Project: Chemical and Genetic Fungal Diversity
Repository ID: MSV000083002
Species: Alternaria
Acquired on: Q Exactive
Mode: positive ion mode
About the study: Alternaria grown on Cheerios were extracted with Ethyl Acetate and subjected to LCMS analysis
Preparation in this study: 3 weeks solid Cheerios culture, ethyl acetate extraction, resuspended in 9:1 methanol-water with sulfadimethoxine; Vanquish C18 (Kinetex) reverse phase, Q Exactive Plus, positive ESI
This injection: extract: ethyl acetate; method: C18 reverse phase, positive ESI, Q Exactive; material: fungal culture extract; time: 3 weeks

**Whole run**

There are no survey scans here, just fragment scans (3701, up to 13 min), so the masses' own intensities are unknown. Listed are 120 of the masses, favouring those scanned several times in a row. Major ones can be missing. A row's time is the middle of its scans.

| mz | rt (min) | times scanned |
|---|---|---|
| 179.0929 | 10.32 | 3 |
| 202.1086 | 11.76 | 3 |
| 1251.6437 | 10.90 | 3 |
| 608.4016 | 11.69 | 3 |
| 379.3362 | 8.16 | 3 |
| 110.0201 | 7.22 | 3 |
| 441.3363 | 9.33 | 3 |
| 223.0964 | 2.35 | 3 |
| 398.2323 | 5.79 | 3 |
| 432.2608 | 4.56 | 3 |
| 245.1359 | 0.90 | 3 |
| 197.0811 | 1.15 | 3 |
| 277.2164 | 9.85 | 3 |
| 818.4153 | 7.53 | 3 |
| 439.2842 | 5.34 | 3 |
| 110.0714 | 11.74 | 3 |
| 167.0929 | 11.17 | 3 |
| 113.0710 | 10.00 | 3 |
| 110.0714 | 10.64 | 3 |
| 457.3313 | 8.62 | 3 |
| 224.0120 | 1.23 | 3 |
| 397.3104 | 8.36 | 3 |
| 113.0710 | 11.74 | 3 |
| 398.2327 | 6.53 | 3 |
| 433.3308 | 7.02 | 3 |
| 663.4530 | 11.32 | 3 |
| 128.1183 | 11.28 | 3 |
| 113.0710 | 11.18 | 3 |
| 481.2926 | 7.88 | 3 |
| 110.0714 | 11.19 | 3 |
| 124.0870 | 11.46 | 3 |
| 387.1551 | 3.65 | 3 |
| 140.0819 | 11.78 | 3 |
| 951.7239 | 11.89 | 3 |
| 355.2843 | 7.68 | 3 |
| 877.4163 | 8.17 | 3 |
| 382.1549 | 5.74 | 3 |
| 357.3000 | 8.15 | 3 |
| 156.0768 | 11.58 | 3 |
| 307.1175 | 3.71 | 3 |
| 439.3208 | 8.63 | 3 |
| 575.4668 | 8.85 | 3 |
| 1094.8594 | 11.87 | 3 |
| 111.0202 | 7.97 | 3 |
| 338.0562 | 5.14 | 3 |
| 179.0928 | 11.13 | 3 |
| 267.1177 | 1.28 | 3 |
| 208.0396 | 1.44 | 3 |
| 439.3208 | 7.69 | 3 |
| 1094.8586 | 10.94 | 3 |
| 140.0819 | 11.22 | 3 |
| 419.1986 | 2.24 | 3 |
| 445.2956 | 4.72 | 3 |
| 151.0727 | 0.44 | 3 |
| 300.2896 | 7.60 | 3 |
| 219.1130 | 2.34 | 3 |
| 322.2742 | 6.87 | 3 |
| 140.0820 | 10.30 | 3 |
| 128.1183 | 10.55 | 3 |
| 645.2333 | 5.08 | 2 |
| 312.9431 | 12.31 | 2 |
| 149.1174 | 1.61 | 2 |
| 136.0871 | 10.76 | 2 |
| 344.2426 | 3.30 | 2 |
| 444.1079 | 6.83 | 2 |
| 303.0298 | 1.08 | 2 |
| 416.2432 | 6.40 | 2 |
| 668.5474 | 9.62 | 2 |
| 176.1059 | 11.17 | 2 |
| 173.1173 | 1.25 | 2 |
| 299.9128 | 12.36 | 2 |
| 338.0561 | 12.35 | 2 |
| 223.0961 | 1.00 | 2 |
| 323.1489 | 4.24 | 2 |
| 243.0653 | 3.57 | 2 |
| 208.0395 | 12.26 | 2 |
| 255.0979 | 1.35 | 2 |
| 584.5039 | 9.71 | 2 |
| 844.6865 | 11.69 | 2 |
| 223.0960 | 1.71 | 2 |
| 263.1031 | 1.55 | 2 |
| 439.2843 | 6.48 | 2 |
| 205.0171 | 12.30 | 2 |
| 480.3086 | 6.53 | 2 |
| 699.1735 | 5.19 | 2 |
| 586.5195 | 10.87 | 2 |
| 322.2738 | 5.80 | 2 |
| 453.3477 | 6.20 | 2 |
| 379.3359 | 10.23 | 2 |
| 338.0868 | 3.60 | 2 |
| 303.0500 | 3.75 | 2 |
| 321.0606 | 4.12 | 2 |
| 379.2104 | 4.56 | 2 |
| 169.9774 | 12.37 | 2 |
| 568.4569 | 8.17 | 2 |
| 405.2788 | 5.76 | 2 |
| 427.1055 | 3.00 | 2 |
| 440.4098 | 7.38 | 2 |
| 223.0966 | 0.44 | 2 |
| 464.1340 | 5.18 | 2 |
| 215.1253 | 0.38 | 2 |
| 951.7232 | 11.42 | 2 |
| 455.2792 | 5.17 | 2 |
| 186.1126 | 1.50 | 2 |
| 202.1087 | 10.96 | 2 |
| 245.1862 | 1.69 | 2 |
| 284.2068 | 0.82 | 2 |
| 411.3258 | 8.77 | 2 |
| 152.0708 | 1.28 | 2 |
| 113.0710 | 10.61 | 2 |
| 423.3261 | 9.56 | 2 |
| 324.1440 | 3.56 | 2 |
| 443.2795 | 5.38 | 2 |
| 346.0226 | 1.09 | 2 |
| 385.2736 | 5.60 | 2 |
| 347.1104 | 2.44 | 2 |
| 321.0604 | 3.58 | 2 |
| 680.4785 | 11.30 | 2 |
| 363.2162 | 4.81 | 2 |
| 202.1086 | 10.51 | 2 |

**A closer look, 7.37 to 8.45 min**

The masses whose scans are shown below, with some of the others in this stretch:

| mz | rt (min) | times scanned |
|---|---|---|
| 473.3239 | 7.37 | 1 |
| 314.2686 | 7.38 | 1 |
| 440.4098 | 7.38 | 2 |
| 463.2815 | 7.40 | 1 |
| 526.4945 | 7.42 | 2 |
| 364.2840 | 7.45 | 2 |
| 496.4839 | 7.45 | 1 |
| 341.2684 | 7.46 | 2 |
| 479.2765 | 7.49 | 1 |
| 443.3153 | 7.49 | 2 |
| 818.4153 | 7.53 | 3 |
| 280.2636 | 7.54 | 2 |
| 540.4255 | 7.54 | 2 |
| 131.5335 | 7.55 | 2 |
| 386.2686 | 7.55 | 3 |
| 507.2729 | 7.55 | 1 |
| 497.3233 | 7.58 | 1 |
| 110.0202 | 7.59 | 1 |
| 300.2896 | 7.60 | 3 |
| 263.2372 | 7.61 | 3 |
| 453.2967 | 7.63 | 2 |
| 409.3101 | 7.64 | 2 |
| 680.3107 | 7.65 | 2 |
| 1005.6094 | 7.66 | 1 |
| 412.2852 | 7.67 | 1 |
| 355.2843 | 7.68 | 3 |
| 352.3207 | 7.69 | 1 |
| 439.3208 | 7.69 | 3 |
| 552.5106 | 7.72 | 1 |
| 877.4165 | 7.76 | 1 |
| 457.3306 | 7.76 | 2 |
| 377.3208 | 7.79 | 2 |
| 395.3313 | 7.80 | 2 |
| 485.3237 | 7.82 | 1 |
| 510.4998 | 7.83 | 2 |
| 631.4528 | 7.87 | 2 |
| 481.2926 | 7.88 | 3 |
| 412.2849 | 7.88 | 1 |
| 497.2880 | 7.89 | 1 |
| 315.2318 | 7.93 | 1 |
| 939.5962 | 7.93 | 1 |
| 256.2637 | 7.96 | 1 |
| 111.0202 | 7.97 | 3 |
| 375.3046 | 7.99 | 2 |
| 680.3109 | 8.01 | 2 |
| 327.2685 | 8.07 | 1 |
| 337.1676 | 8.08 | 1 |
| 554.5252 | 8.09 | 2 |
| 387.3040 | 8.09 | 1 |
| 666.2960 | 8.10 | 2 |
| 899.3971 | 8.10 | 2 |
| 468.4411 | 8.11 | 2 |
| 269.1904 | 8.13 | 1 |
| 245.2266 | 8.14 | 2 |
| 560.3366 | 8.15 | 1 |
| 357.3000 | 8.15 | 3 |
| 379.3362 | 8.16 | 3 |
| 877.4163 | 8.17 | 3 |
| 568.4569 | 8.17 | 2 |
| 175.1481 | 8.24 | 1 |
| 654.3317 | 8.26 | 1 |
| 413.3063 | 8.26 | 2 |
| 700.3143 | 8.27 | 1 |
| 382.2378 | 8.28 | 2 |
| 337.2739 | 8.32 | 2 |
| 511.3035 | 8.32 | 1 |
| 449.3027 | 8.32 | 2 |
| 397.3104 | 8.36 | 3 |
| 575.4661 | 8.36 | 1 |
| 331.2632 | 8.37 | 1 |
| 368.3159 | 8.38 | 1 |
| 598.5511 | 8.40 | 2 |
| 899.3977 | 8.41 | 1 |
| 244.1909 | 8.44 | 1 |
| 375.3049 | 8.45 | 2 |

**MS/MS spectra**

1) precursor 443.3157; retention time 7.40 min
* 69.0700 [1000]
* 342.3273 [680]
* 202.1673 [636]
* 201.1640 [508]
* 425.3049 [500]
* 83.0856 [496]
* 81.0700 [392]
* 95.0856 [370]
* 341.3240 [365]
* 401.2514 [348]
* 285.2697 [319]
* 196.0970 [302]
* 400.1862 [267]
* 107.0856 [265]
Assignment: Ion formula C28H43O4+; adduct and structure open. This scan alone may not settle the call. (p = 0.98).
Peaks: m/z 69.0700 C5H9+; m/z 81.0700 C6H9+; m/z 83.0856 C6H11+; m/z 95.0856 C7H11+; m/z 107.0856 C8H11+; m/z 201.1640 C15H21+; m/z 342.3273 C25H42+•; m/z 425.3049 C28H41O3+ (loss of H2O)

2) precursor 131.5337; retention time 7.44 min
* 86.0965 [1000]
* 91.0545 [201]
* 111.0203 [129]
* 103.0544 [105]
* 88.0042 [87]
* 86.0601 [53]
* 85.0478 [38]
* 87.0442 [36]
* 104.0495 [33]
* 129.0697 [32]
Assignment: No confident match or formula.

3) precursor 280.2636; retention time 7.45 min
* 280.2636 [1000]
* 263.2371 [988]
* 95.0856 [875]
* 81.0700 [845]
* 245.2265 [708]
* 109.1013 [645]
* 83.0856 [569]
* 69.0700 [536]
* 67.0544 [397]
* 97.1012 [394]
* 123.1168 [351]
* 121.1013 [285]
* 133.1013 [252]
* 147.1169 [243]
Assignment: Tentatively the lipid FA 18:2 amide (C18H33NO, [M+H]+). (p = 0.66).
Peaks: m/z 67.0544 C5H7+; m/z 69.0700 C5H9+; m/z 81.0700 C6H9+; m/z 83.0856 C6H11+; m/z 95.0856 C7H11+; m/z 97.1012 C7H13+; m/z 109.1013 C8H13+; m/z 123.1168 C9H15+; m/z 133.1013 C10H13+; m/z 147.1169 C11H15+; m/z 245.2265 C18H29+ (loss of H2O + NH3); m/z 263.2371 C18H31O+ (loss of NH3); m/z 280.2636 precursor

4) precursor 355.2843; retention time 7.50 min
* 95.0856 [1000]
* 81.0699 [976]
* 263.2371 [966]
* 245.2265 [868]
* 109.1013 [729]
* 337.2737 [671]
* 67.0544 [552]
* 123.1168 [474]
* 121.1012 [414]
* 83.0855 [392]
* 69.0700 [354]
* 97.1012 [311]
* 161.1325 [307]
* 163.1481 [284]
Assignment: C21H39O4+; most likely C21H38O4 as [M+H]+. No structure assigned. (p = 0.97).
Peaks: m/z 67.0544 C5H7+; m/z 69.0700 C5H9+; m/z 81.0699 C6H9+; m/z 83.0855 C6H11+; m/z 95.0856 C7H11+; m/z 97.1012 C7H13+; m/z 109.1013 C8H13+; m/z 123.1168 C9H15+; m/z 161.1325 C12H17+; m/z 163.1481 C12H19+; m/z 245.2265 C18H29+; m/z 263.2371 C18H31O+ (loss of C3H8O3); m/z 337.2737 C21H37O3+ (loss of H2O)

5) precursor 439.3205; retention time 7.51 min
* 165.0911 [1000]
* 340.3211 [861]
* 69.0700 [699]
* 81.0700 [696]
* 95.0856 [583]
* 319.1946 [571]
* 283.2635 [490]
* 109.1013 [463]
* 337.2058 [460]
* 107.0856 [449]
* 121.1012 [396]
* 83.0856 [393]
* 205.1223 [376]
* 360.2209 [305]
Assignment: Fragments with one fitting formula: 165.0911 C10H13O2+, 109.1013 C8H13+, 107.0856 C8H11+, 95.0856 C7H11+, 83.0856 C6H11+, 81.0700 C6H9+, 69.0700 C5H9+.

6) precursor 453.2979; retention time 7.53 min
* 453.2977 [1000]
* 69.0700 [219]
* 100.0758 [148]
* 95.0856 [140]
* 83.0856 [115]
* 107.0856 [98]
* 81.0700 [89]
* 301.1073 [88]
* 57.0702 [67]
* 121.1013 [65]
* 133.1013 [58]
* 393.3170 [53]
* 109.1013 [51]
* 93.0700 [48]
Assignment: Ion formula probably C27H42NaO4+. (p = 0.59).
Peaks: m/z 57.0702 C4H9+; m/z 69.0700 C5H9+; m/z 81.0700 C6H9+; m/z 83.0856 C6H11+; m/z 93.0700 C7H9+; m/z 95.0856 C7H11+; m/z 107.0856 C8H11+; m/z 109.1013 C8H13+; m/z 133.1013 C10H13+; m/z 453.2977 precursor

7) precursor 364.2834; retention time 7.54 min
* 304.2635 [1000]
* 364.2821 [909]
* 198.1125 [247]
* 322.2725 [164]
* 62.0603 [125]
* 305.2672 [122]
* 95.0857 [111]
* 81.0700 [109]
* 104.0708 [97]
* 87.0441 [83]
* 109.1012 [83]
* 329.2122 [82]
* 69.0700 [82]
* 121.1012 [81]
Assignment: Losses from the precursor: C2H2O to 322.2725, C2H4O2 to 304.2635. Fragments with one fitting formula: 109.1012 C8H13+, 104.0708 C4H10NO2+, 95.0857 C7H11+, 87.0441 C4H7O2+, 81.0700 C6H9+, 69.0700 C5H9+, 62.0603 C2H8NO+.

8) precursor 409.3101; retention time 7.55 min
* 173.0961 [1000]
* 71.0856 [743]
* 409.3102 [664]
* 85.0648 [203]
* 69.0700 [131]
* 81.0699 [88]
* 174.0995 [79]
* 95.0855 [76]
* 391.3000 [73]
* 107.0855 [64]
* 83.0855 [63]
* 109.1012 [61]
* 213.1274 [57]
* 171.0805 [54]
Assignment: Ion formula C28H41O2+; adduct and structure open. This scan alone may not settle the call. (p = 0.96).
Peaks: m/z 69.0700 C5H9+; m/z 71.0856 C5H11+; m/z 81.0699 C6H9+; m/z 83.0855 C6H11+; m/z 85.0648 C5H9O+; m/z 95.0855 C7H11+; m/z 107.0855 C8H11+; m/z 109.1012 C8H13+; m/z 171.0805 C12H11O+; m/z 173.0961 C12H13O+; m/z 213.1274 C15H17O+; m/z 391.3000 C28H39O+ (loss of H2O); m/z 409.3102 precursor

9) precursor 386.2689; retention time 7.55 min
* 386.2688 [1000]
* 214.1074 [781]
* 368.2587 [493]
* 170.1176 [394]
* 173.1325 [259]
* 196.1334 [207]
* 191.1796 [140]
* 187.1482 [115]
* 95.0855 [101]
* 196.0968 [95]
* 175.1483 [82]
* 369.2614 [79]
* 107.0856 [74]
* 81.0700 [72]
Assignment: C24H36NO3+; most likely C24H35NO3 as [M+H]+. No structure assigned. (p = 0.90).
Peaks: m/z 81.0700 C6H9+; m/z 95.0855 C7H11+; m/z 107.0856 C8H11+; m/z 170.1176 C9H16NO2+; m/z 173.1325 C13H17+; m/z 175.1483 C13H19+; m/z 187.1482 C14H19+; m/z 191.1796 C14H23+; m/z 196.0968 C10H14NO3+; m/z 196.1334 C11H18NO2+; m/z 368.2587 C24H34NO2+ (loss of H2O); m/z 386.2688 precursor

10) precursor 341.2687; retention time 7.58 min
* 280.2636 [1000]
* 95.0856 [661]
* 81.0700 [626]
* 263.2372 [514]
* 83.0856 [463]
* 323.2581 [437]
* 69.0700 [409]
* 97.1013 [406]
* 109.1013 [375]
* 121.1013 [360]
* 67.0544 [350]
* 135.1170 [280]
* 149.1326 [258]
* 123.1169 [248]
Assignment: C20H37O4+; most likely C20H36O4 as [M+H]+. No structure assigned. (p = 0.70).
Peaks: m/z 67.0544 C5H7+; m/z 69.0700 C5H9+; m/z 81.0700 C6H9+; m/z 83.0856 C6H11+; m/z 95.0856 C7H11+; m/z 97.1013 C7H13+; m/z 109.1013 C8H13+; m/z 123.1169 C9H15+; m/z 135.1170 C10H15+; m/z 149.1326 C11H17+; m/z 263.2372 C18H31O+ (loss of C2H6O3); m/z 323.2581 C20H35O3+ (loss of H2O)

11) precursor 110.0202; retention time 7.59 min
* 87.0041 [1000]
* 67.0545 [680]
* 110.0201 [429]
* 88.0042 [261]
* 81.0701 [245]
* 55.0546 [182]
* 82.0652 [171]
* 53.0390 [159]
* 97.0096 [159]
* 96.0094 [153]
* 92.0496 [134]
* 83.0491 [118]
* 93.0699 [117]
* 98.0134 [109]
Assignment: Likely inorganic or metal-containing ion. This scan alone may not settle the call. (p = 0.89)

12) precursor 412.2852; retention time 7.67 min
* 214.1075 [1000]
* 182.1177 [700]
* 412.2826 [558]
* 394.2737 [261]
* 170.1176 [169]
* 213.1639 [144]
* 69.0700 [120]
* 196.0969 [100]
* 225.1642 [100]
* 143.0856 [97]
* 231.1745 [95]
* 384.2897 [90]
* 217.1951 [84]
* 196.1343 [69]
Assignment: Ion formula C26H38NO3+; adduct and structure open. (p = 0.99). Likely class: Prenol lipids.
Peaks: m/z 69.0700 C5H9+; m/z 143.0856 C11H11+; m/z 170.1176 C9H16NO2+; m/z 182.1177 C10H16NO2+; m/z 196.0969 C10H14NO3+; m/z 213.1639 C16H21+; m/z 217.1951 C16H25+; m/z 225.1642 C17H21+; m/z 231.1745 C16H23O+; m/z 384.2897 C25H38NO2+ (loss of CO); m/z 394.2737 C26H36NO2+ (loss of H2O); m/z 412.2826 precursor

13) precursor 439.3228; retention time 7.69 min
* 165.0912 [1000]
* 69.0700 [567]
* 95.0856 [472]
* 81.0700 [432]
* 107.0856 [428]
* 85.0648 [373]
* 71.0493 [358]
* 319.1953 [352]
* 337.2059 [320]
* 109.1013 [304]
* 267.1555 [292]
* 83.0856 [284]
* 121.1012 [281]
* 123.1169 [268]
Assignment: Fragments with one fitting formula: 165.0912 C10H13O2+, 123.1169 C9H15+, 109.1013 C8H13+, 107.0856 C8H11+, 95.0856 C7H11+, 85.0648 C5H9O+, 83.0856 C6H11+, 81.0700 C6H9+, 71.0493 C4H7O+, 69.0700 C5H9+.

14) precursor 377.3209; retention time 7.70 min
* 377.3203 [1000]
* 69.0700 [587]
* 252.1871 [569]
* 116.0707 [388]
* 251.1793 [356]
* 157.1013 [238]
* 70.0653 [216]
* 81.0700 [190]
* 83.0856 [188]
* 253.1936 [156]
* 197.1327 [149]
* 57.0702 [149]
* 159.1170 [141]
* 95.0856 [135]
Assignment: Fragments with one fitting formula: 159.1170 C12H15+, 157.1013 C12H13+, 116.0707 C5H10NO2+, 95.0856 C7H11+, 83.0856 C6H11+, 81.0700 C6H9+, 70.0653 C4H8N+, 69.0700 C5H9+, 57.0702 C4H9+. Often a marker: 70.0653 (proline immonium); isomers are possible.

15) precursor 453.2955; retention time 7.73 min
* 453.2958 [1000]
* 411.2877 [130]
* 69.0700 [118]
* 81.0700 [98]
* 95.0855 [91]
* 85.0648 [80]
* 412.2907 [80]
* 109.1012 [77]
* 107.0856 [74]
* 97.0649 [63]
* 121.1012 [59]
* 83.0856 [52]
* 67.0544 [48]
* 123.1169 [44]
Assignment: Fragments with one fitting formula: 123.1169 C9H15+, 109.1012 C8H13+, 107.0856 C8H11+, 97.0649 C6H9O+, 95.0855 C7H11+, 85.0648 C5H9O+, 83.0856 C6H11+, 81.0700 C6H9+, 69.0700 C5H9+, 67.0544 C5H7+.

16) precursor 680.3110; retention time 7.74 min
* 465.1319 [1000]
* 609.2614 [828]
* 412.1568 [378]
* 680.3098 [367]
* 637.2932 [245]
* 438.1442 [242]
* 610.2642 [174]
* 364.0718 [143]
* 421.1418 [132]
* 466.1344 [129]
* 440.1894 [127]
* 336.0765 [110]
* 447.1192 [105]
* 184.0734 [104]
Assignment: Not annotated.

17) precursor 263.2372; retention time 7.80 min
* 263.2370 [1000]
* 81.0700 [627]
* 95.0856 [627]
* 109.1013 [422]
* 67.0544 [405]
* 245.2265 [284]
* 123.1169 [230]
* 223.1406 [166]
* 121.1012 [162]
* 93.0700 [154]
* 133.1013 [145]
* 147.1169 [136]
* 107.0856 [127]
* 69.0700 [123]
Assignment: Ion formula C18H31O+; adduct and structure open. (p = 1.00). Likely class: Fatty Acyls.
Peaks: m/z 67.0544 C5H7+; m/z 69.0700 C5H9+; m/z 81.0700 C6H9+; m/z 93.0700 C7H9+; m/z 95.0856 C7H11+; m/z 107.0856 C8H11+; m/z 109.1013 C8H13+; m/z 123.1169 C9H15+; m/z 133.1013 C10H13+; m/z 147.1169 C11H15+; m/z 245.2265 C18H29+ (loss of H2O); m/z 263.2370 precursor

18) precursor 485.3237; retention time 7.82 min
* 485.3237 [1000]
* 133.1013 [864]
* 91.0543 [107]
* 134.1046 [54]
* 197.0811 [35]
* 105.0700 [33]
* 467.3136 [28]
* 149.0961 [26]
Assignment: C28H46NaO5+; most likely C28H46O5 as [M+Na]+. No structure assigned. (p = 0.86).
Peaks: m/z 91.0543 C7H7+; m/z 133.1013 C10H13+; m/z 197.0811 C10H13O4+; m/z 485.3237 precursor

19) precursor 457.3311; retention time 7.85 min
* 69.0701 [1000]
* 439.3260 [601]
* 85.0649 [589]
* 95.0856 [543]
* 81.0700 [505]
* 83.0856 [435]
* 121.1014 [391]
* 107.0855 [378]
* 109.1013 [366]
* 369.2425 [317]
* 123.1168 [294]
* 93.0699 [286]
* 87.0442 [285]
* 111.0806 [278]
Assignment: Ion formula C29H45O4+; adduct and structure open. This scan alone may not settle the call. (p = 0.97).
Peaks: m/z 69.0701 C5H9+; m/z 81.0700 C6H9+; m/z 83.0856 C6H11+; m/z 85.0649 C5H9O+; m/z 87.0442 C4H7O2+; m/z 93.0699 C7H9+; m/z 95.0856 C7H11+; m/z 107.0855 C8H11+; m/z 109.1013 C8H13+; m/z 111.0806 C7H11O+; m/z 123.1168 C9H15+; m/z 369.2425 C24H33O3+ (loss of C5H12O)
Chance of each structure for C29H44O4 [M+H]+: Callystatin A, CCC(C=CC1CC=CC(=O)O1)=CC(C)CC=CC(C)=CC(C)C(=O)C(C)C(O)C(C)CC: 0.36; CC(=O)CCCC(C)C1CCC2(C)C3=C(C(=O)CC12C)C1(C)CCC(O)C(C)(C)C1CC3=O: 0.04; C=C(CCC(C)C1CCC2C3=C(C(=O)C(O)C21C)C1(C)CCC(O)C(C)C1CC3=O)C(C)C: 0.03; none of these: 0.57

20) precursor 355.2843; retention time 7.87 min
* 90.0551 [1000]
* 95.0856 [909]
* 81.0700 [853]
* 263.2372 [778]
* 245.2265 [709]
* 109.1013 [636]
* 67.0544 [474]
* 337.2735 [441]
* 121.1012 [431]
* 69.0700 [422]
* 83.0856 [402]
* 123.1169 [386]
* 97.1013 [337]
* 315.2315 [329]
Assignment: Ion formula C21H39O4+; adduct and structure open. (p = 1.00).
Peaks: m/z 67.0544 C5H7+; m/z 69.0700 C5H9+; m/z 81.0700 C6H9+; m/z 83.0856 C6H11+; m/z 95.0856 C7H11+; m/z 97.1013 C7H13+; m/z 109.1013 C8H13+; m/z 123.1169 C9H15+; m/z 245.2265 C18H29+; m/z 263.2372 C18H31O+ (loss of C3H8O3); m/z 337.2735 C21H37O3+ (loss of H2O)

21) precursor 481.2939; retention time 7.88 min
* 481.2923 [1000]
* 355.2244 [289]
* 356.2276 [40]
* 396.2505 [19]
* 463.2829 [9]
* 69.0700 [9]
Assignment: C28H42NaO5+; most likely C28H42O5 as [M+Na]+. No structure assigned. (p = 0.83). Likely class: Prenol lipids.
Peaks: m/z 355.2244 C21H32NaO3+; m/z 481.2923 precursor

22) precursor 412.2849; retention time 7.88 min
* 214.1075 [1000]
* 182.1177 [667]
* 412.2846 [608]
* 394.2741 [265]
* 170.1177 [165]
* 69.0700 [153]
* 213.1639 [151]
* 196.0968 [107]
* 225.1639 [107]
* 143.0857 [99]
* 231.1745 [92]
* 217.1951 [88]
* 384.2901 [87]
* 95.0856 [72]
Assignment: Ion formula C26H38NO3+; adduct and structure open. (p = 0.99). Likely class: Prenol lipids.
Peaks: m/z 69.0700 C5H9+; m/z 95.0856 C7H11+; m/z 143.0857 C11H11+; m/z 170.1177 C9H16NO2+; m/z 182.1177 C10H16NO2+; m/z 196.0968 C10H14NO3+; m/z 213.1639 C16H21+; m/z 217.1951 C16H25+; m/z 225.1639 C17H21+; m/z 231.1745 C16H23O+; m/z 384.2901 C25H38NO2+ (loss of CO); m/z 394.2741 C26H36NO2+ (loss of H2O); m/z 412.2846 precursor

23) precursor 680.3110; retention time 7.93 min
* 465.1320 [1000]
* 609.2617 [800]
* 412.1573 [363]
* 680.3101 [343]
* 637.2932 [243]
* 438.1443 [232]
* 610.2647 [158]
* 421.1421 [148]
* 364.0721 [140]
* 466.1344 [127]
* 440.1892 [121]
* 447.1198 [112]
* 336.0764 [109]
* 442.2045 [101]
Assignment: No confident match or formula.

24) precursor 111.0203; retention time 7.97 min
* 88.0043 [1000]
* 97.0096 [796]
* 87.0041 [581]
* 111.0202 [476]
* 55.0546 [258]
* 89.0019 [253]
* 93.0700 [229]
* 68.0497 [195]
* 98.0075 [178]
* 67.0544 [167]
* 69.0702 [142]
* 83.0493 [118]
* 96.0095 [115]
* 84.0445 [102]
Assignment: No confident match or formula.

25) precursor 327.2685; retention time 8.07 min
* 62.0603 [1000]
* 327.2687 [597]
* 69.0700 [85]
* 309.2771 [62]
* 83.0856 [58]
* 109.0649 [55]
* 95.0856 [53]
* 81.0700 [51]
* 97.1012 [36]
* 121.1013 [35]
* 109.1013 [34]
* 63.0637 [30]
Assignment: Ion formula probably C23H35O+. Another ion of the same compound would help confirm this. Much of the strong signal is not assigned to this ion.

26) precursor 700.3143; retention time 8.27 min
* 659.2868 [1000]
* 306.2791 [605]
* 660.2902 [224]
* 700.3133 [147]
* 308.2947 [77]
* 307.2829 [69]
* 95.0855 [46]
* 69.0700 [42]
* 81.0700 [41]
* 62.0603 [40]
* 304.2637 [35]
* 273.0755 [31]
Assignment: Ranked ion formulas (unconfirmed): C28H50N3O17+, score 0.09.

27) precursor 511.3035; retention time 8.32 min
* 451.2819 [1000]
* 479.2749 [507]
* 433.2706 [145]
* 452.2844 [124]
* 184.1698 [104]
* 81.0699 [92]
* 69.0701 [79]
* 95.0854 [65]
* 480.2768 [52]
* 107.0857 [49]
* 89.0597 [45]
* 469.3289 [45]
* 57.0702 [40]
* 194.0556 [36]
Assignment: Losses from the precursor: C2H4O2 to 451.2819. Fragments with one fitting formula: 95.0854 C7H11+, 81.0699 C6H9+, 69.0701 C5H9+.

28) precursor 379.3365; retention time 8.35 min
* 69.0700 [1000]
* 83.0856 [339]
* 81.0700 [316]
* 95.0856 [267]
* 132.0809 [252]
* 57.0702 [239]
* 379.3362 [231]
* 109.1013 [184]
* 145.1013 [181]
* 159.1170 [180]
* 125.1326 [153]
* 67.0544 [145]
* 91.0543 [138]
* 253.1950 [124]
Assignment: Ion formula C28H43+; adduct and structure open. (p = 1.00).
Peaks: m/z 57.0702 C4H9+; m/z 67.0544 C5H7+; m/z 69.0700 C5H9+; m/z 81.0700 C6H9+; m/z 83.0856 C6H11+; m/z 91.0543 C7H7+; m/z 95.0856 C7H11+; m/z 109.1013 C8H13+; m/z 125.1326 C9H17+; m/z 145.1013 C11H13+; m/z 159.1170 C12H15+; m/z 253.1950 C19H25+; m/z 379.3362 precursor
Chance of each structure: Ergosterol, CC(C)C(C)C=CC(C)C1CCC2C3=CC=C4CC(O)CCC4(C)C3CCC21C as [M+H-H2O]+: 0.26; CC(C)C(C)C=CC(C)C1CCC2C3C(O)C=C4CC(O)CCC4(C)C3CCC12C as [M+H-2H2O]+: 0.08; CC1=C(C=CC2=CCCC3(C)C2CCC3C(C)C=CC(C)C(C)C)CC(O)CC1 as [M+H-H2O]+: 0.04; ergosta-7,22-diene-3beta,6beta-diol, CC(C)C(C)C=CC(C)C1CCC2C3=CC(O)C4CC(O)CCC4(C)C3CCC21C as [M+H-2H2O]+: 0.03; none of these: 0.59

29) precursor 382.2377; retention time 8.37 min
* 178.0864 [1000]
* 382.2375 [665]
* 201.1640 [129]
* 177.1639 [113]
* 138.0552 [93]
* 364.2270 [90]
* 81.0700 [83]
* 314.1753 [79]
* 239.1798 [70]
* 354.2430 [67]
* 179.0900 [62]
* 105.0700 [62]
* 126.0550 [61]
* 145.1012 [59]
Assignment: Ion formula C24H32NO3+; adduct and structure open. (p = 1.00).
Peaks: m/z 81.0700 C6H9+; m/z 105.0700 C8H9+; m/z 126.0550 C6H8NO2+; m/z 138.0552 C7H8NO2+; m/z 145.1012 C11H13+; m/z 177.1639 C13H21+; m/z 178.0864 C10H12NO2+; m/z 201.1640 C15H21+; m/z 239.1798 C18H23+; m/z 314.1753 C19H24NO3+ (loss of C5H8); m/z 354.2430 C23H32NO2+ (loss of CO); m/z 364.2270 C24H30NO2+ (loss of H2O); m/z 382.2375 precursor
Chance of each structure: CC=CC=CC1C=CC2CC(C)CCC2C1(C)C(=O)c1c(O)[nH]c(C(C)O)c1O as [M+H-H2O]+: 0.06; CC=CC=CC1C=CC2CC(C)CCC2C1(C)C(=O)C1=C(O)C(=CC)NC1=O as [M+H]+ (in silico): 0.04; none of these: 0.90

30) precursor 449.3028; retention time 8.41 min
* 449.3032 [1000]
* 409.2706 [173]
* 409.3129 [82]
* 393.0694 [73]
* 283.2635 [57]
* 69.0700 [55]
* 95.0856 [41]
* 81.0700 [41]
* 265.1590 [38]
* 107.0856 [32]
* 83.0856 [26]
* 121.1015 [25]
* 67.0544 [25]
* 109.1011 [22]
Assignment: Ion formula C28H42NaO3+; adduct and structure open. Another ion of the same compound would help confirm this. (p = 0.97).
Peaks: m/z 67.0544 C5H7+; m/z 69.0700 C5H9+; m/z 81.0700 C6H9+; m/z 83.0856 C6H11+; m/z 95.0856 C7H11+; m/z 107.0856 C8H11+; m/z 109.1011 C8H13+; m/z 265.1590 C19H21O+; m/z 283.2635 C18H35O2+; m/z 409.2706 C25H38NaO3+ (loss of C3H4); m/z 449.3032 precursor

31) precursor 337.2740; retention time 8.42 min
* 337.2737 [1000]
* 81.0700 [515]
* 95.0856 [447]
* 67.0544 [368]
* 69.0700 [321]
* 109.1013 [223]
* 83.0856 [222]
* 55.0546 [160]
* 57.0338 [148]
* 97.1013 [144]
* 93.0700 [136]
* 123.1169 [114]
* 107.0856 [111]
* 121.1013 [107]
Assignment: Ion formula C21H37O3+; adduct and structure open. (p = 1.00).
Peaks: m/z 55.0546 C4H7+; m/z 57.0338 C3H5O+; m/z 67.0544 C5H7+; m/z 69.0700 C5H9+; m/z 81.0700 C6H9+; m/z 83.0856 C6H11+; m/z 93.0700 C7H9+; m/z 95.0856 C7H11+; m/z 97.1013 C7H13+; m/z 107.0856 C8H11+; m/z 109.1013 C8H13+; m/z 123.1169 C9H15+; m/z 337.2737 precursor

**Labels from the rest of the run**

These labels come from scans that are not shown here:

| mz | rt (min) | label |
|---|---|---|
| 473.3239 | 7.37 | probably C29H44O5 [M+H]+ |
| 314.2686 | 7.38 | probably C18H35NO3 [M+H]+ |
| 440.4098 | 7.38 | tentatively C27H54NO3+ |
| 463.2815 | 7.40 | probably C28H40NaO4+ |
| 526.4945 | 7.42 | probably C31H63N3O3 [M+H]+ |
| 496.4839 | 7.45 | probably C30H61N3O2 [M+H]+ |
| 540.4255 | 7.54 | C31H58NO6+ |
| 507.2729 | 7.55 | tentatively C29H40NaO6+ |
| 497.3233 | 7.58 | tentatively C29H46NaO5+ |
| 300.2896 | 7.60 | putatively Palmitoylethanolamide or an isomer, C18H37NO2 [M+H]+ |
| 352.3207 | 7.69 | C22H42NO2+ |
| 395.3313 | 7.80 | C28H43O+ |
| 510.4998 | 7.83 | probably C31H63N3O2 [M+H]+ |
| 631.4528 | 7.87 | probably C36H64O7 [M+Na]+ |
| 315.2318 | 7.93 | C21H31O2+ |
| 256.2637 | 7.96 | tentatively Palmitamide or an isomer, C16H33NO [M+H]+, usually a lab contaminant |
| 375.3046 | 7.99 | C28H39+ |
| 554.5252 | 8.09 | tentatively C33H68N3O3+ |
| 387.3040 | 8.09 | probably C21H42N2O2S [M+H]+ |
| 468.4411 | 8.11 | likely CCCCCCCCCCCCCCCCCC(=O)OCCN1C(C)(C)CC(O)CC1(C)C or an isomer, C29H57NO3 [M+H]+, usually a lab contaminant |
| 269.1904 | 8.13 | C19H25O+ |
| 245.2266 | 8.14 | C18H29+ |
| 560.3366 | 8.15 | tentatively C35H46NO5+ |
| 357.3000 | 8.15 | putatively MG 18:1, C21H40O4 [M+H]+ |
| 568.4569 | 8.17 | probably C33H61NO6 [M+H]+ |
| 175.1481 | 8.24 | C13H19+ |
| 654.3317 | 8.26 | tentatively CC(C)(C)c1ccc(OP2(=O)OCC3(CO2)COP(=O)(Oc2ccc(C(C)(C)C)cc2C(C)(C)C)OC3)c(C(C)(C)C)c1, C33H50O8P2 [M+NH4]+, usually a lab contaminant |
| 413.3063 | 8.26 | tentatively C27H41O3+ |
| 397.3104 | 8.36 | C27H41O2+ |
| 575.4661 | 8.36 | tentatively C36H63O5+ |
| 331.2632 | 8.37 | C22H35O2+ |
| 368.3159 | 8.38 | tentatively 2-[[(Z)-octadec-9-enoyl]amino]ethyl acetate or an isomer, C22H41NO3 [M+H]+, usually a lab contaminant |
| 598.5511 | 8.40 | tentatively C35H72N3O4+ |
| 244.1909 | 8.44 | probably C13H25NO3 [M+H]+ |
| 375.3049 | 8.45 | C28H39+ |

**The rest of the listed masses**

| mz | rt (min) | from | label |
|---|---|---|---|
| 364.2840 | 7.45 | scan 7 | no label |
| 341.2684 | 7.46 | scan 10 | probably C20H36O4 [M+H]+ |
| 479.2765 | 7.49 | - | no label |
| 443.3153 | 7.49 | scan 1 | probably C28H43O4+ |
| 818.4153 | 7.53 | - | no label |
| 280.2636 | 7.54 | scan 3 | tentatively FA 18:2 amide, C18H33NO [M+H]+ |
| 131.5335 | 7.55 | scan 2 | no label |
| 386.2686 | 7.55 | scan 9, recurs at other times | probably C24H35NO3 [M+H]+ (perhaps background, or a peak's tail) |
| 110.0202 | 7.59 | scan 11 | probably an inorganic or metal-containing ion |
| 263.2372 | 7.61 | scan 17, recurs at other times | C18H31O+ (perhaps background, or a peak's tail) |
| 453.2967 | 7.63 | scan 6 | tentatively C27H42NaO4+ |
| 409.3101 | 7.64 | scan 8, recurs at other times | probably C28H41O2+ (perhaps background, or a peak's tail) |
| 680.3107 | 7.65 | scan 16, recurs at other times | no label (perhaps background, or a peak's tail) |
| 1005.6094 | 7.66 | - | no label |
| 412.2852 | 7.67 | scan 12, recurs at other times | C26H38NO3+ (perhaps background, or a peak's tail) |
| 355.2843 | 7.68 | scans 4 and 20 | probably C21H38O4 [M+H]+ |
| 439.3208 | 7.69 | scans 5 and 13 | no label |
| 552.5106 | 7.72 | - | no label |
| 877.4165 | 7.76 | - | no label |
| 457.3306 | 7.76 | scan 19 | probably C29H45O4+ |
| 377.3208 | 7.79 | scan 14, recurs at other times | no label (perhaps background, or a peak's tail) |
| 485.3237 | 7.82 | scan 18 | probably C28H46O5 [M+Na]+ |
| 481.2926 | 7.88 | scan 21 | probably C28H42O5 [M+Na]+ |
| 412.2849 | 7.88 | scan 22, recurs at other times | C26H38NO3+ (perhaps background, or a peak's tail) |
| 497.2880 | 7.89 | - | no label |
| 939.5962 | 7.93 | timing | probably [2M+Na]+ of the molecule that gives 481.2926 (C28H42O5) |
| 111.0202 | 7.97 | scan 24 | no label |
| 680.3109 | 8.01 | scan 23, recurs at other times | no label (perhaps background, or a peak's tail) |
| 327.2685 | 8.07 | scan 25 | tentatively C23H35O+ (the spectrum may be mixed) |
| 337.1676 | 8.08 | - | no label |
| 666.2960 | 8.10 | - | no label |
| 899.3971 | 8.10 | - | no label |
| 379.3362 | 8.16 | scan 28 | C28H43+ |
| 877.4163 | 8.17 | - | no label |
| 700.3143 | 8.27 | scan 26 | no label |
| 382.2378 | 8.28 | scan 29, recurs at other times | C24H32NO3+ (perhaps background, or a peak's tail) |
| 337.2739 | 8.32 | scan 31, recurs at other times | C21H37O3+ (perhaps background, or a peak's tail) |
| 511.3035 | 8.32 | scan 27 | no label |
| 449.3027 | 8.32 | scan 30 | probably C28H42NaO3+ |
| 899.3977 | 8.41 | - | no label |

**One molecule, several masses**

- At 7.88 min, 2 masses probably come from one molecule, C28H42O5: 481.2926 [M+Na]+ and 939.5962 [2M+Na]+.